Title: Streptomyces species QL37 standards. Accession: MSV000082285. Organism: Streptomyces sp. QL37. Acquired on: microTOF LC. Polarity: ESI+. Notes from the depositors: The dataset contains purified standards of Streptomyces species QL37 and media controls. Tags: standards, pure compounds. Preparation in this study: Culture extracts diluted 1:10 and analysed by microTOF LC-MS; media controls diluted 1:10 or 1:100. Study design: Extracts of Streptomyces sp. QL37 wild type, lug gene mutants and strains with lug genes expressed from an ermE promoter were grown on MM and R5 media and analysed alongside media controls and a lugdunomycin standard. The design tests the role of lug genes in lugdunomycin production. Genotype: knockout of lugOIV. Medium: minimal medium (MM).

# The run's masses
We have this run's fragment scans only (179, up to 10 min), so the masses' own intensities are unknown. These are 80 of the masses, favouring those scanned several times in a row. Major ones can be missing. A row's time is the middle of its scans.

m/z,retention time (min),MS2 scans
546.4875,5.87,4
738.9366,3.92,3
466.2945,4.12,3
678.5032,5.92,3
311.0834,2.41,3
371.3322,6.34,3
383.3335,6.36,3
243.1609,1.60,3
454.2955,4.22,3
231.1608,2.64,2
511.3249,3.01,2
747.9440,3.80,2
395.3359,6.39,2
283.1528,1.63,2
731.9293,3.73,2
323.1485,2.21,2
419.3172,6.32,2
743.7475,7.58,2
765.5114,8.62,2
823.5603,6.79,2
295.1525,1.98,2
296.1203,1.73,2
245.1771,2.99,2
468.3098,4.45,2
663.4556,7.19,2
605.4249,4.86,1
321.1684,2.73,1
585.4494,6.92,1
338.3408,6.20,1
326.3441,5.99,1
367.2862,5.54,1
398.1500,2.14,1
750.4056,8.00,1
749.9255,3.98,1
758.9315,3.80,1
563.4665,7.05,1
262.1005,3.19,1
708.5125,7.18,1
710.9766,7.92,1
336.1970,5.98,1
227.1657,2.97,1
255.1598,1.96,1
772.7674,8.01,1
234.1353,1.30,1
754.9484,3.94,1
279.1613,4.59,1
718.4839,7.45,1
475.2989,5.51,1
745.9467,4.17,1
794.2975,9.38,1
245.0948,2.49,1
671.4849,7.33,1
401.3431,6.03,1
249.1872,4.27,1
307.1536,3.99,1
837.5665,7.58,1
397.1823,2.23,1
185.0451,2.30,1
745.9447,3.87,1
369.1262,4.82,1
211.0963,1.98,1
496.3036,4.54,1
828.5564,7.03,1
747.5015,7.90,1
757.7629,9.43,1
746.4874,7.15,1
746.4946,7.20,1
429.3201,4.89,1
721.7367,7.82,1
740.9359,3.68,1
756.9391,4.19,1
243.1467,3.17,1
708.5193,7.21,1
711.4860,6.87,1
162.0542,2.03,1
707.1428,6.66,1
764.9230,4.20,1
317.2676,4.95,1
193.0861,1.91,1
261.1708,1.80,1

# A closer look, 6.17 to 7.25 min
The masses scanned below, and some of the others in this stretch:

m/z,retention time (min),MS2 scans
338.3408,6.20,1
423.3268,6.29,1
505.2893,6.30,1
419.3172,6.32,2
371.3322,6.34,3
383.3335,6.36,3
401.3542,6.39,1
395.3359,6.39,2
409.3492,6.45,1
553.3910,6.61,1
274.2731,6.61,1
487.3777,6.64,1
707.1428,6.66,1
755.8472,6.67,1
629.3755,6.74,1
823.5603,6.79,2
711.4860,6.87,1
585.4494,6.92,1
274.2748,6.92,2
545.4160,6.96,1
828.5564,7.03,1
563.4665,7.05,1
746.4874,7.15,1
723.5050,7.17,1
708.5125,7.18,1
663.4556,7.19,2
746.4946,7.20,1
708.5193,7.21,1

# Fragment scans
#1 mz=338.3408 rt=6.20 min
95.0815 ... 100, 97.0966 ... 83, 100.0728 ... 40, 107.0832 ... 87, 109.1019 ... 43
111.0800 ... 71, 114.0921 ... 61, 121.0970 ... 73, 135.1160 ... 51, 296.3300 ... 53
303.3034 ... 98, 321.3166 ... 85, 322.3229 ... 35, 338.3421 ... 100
Losses from the precursor: H2O + NH3 to 303.3034, C2H2O to 296.3300. Assigned ions: 321.3166 C22H41O+, 303.3034 C22H39+, 111.0800 C7H11O+. Ion formula probably C22H44NO+. Estimated probability 0.89.

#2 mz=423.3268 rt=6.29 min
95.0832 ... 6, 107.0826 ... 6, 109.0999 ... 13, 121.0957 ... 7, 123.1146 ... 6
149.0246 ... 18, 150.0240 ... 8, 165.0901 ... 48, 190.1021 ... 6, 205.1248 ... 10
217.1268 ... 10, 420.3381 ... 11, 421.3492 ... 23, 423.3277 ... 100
Low-mass fragments fit 121.0957 C4H13N2O2+.

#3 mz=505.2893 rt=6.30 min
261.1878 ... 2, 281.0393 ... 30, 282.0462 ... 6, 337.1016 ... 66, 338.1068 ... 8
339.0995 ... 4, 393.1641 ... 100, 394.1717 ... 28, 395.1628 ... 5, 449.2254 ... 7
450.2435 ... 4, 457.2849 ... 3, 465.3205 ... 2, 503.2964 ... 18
Fragment formulas: 449.2254 C25H38O3PS+, 393.1641 C21H30O3PS+, 337.1016 C17H22O3PS+, 281.0393 C13H14O3PS+. Ion formula probably C29H46O3PS+. Estimated probability 0.73.
Ranked candidates for C29H45O3PS [M+H]+:
0.16 CSP(=O)(Oc1ccc(C(C)(C)C)cc1C(C)(C)C)Oc1ccc(C(C)(C)C)cc1C(C)(C)C (in silico)
0.84 not listed

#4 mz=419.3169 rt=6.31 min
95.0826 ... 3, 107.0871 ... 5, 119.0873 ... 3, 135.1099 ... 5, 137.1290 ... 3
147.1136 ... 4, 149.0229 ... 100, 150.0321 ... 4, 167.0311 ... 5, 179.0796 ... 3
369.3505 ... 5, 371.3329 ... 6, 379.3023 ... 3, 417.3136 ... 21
Fragments: 149.0229 C8H5O3+, 107.0871 C8H11+. Ion formula probably C26H43O4+. Estimated probability 0.56. Class: Benzene and substituted derivatives.

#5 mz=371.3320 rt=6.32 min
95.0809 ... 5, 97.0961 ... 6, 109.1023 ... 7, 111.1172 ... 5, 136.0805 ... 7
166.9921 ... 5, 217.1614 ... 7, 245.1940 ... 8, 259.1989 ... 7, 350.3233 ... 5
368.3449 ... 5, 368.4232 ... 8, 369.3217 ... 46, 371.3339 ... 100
Low-mass fragments fit 111.1172 C8H15+, 109.1023 C8H13+.

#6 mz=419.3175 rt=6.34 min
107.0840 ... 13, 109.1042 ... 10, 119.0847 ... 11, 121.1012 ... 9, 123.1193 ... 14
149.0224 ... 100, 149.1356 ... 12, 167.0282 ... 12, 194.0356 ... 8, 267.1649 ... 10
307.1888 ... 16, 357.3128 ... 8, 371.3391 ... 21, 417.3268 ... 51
Fragment formulas: 357.3128 C25H41O+, 307.1888 C18H27O4+, 149.0224 C8H5O3+, 121.1012 C9H13+, 119.0847 C9H11+, 107.0840 C8H11+. Ion formula probably C26H43O4+. Estimated probability 0.54. Class: Benzene and substituted derivatives.

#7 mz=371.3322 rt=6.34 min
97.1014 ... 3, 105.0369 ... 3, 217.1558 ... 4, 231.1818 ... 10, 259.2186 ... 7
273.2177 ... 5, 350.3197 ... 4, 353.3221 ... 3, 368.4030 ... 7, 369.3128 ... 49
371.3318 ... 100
Formula candidates: C26H43O+ 0.83; C21H43N2O3+ 0.13. If C26H43O+: assigned product ions: 353.3221 C26H41+, 97.1014 C7H13+.

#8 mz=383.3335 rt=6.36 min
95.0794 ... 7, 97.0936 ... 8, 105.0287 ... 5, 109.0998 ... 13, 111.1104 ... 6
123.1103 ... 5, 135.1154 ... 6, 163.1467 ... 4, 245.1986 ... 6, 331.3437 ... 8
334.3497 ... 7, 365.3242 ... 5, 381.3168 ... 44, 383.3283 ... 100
Formula candidates: C27H43O+ 0.80. If C27H43O+: fragment formulas: 365.3242 C27H41+, 135.1154 C10H15+, 109.0998 C8H13+.

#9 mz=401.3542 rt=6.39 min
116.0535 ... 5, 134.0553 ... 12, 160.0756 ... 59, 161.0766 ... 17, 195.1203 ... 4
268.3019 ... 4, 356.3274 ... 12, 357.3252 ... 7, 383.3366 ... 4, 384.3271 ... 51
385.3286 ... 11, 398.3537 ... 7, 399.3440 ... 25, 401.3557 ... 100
Losses from the precursor: NH3 to 384.3271, CH3NO to 356.3274. Assigned product ions: 384.3271 C26H42NO+, 357.3252 C24H41N2+, 356.3274 C25H42N+, 160.0756 C10H10NO+. [M+H]+ of C26H44N2O; a weak lead is 3-[2-(hexadecylamino)ethyl]-1H-indol-5-ol, CCCCCCCCCCCCCCCCNCCc1c[nH]c2ccc(O)cc12 or something close to it. Estimated probability 0.52.

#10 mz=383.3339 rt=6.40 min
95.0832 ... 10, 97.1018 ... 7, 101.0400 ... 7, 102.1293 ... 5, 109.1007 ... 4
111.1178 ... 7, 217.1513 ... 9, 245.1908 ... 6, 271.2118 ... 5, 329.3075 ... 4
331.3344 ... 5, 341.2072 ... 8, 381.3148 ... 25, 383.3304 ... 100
Low-mass fragments fit 111.1178 C8H15+, 102.1293 C6H16N+, 97.1018 C7H13+.

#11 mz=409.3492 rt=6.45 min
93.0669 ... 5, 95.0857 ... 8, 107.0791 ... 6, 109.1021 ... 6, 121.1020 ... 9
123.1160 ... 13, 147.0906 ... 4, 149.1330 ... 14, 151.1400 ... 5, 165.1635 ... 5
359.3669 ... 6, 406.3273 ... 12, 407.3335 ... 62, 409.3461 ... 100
Formula candidates: C29H45O+ 0.78. If C29H45O+: peaks explained: 149.1330 C11H17+, 123.1160 C9H15+, 121.1020 C9H13+, 95.0857 C7H11+.

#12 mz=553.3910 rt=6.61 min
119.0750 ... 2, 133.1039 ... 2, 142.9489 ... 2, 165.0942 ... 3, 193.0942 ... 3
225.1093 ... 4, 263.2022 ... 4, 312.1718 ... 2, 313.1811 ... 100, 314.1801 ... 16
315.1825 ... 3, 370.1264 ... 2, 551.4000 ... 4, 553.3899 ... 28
Ion formula probably C30H58NaO5S+. Estimated probability 0.71.
Ranked candidates for C30H58O5S [M+Na]+:
0.37 Didodecyl 3,3'-sulphinylbispropionate, CCCCCCCCCCCCOC(=O)CC[S+]([O-])CCC(=O)OCCCCCCCCCCCC
0.63 not listed

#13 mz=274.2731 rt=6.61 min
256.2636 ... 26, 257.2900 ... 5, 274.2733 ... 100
[M+H]+ of C16H35NO2; a weak lead is Lauryldiethanolamine, CCCCCCCCCCCCN(CCO)CCO or something close to it. A better scan would help confirm this. Estimated probability 0.62.

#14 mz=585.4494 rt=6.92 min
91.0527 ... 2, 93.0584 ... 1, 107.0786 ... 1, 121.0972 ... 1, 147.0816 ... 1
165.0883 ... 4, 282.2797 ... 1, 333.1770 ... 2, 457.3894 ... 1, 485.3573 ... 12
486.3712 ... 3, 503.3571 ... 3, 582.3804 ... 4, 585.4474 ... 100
Likely formula C35H62O5 ([M+Na]+, ion C35H62NaO5+). This ion alone may not settle the call. Estimated probability 0.85.

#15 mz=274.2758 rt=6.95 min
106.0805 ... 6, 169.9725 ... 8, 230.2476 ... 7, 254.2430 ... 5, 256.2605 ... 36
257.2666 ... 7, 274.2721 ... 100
Likely formula C16H35NO2 ([M+H]+, ion C16H36NO2+). A better scan would help confirm this. Estimated probability 0.73.
Ranked candidates:
0.29 Lauryldiethanolamine, CCCCCCCCCCCCN(CCO)CCO as [M+H]+
0.06 Palmitic acid, CCCCCCCCCCCCCCCC(=O)O as [M+NH4]+
0.65 not listed

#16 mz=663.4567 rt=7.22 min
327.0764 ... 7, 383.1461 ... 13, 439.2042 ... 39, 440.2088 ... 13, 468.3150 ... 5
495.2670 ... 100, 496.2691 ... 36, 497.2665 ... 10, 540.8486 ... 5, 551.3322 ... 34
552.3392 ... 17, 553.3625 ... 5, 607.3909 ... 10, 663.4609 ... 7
Losses: C4H8 (butene) to 607.3909. Tentative: Tris(2,4-di-tert-butylphenyl)phosphate (C42H63O4P, [M+H]+), CC(C)(C)c1ccc(OP(=O)(Oc2ccc(C(C)(C)C)cc2C(C)(C)C)Oc2ccc(C(C)(C)C)cc2C(C)(C)C)c(C(C)(C)C)c1, or a close isomer.

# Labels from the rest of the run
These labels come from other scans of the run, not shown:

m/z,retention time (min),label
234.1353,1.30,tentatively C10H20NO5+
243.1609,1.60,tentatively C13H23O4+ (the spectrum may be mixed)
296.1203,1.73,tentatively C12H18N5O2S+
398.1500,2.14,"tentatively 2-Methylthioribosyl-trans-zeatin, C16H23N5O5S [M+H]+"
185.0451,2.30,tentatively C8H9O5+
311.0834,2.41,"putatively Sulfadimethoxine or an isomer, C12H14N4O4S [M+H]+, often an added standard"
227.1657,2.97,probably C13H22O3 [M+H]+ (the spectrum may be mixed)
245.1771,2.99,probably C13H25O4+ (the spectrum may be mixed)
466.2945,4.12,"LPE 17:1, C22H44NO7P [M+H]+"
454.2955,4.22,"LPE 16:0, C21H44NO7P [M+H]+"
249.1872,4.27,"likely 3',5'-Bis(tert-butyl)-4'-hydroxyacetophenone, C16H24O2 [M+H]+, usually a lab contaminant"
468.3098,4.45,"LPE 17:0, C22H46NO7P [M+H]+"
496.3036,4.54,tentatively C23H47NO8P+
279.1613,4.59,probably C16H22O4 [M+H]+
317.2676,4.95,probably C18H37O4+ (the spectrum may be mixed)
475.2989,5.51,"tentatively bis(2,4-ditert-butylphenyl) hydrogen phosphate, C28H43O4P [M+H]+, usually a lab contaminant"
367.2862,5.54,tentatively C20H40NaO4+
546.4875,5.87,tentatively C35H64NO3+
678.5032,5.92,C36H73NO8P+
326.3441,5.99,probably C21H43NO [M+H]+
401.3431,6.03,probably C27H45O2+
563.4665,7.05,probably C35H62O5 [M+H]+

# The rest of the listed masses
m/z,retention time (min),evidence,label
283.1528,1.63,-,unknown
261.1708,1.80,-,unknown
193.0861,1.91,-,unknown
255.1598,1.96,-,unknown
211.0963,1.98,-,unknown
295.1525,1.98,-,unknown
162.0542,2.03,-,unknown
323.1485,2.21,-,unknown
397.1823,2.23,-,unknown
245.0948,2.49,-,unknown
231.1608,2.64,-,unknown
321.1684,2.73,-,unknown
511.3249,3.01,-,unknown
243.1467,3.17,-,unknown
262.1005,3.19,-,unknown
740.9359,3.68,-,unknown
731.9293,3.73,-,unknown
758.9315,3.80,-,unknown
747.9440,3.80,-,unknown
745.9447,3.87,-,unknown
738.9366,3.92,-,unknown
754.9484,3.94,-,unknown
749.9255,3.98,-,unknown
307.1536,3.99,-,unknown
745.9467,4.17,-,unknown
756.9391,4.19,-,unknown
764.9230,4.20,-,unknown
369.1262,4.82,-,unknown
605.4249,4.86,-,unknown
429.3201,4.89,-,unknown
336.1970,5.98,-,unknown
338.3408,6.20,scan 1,tentatively C22H44NO+
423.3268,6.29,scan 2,unknown
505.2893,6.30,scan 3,tentatively C29H46O3PS+
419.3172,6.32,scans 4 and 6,tentatively C26H43O4+
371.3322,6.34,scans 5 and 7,unknown
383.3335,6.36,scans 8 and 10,unknown
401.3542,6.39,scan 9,"tentatively 3-[2-(hexadecylamino)ethyl]-1H-indol-5-ol or an isomer, C26H44N2O [M+H]+"
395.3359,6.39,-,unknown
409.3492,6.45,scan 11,unknown
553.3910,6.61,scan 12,tentatively C30H58NaO5S+
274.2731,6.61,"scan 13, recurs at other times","tentatively Lauryldiethanolamine or an isomer, C16H35NO2 [M+H]+, usually a lab contaminant (perhaps background, or a peak's tail)"
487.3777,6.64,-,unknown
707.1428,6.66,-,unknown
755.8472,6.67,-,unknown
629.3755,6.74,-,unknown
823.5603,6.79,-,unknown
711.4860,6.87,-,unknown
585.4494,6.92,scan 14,probably C35H62O5 [M+Na]+
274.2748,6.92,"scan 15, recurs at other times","probably C16H35NO2 [M+H]+ (perhaps background, or a peak's tail)"
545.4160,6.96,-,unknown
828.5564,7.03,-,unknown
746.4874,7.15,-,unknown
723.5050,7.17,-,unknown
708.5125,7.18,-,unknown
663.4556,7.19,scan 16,"tentatively Tris(2,4-di-tert-butylphenyl)phosphate or an isomer, C42H63O4P [M+H]+, usually a lab contaminant"
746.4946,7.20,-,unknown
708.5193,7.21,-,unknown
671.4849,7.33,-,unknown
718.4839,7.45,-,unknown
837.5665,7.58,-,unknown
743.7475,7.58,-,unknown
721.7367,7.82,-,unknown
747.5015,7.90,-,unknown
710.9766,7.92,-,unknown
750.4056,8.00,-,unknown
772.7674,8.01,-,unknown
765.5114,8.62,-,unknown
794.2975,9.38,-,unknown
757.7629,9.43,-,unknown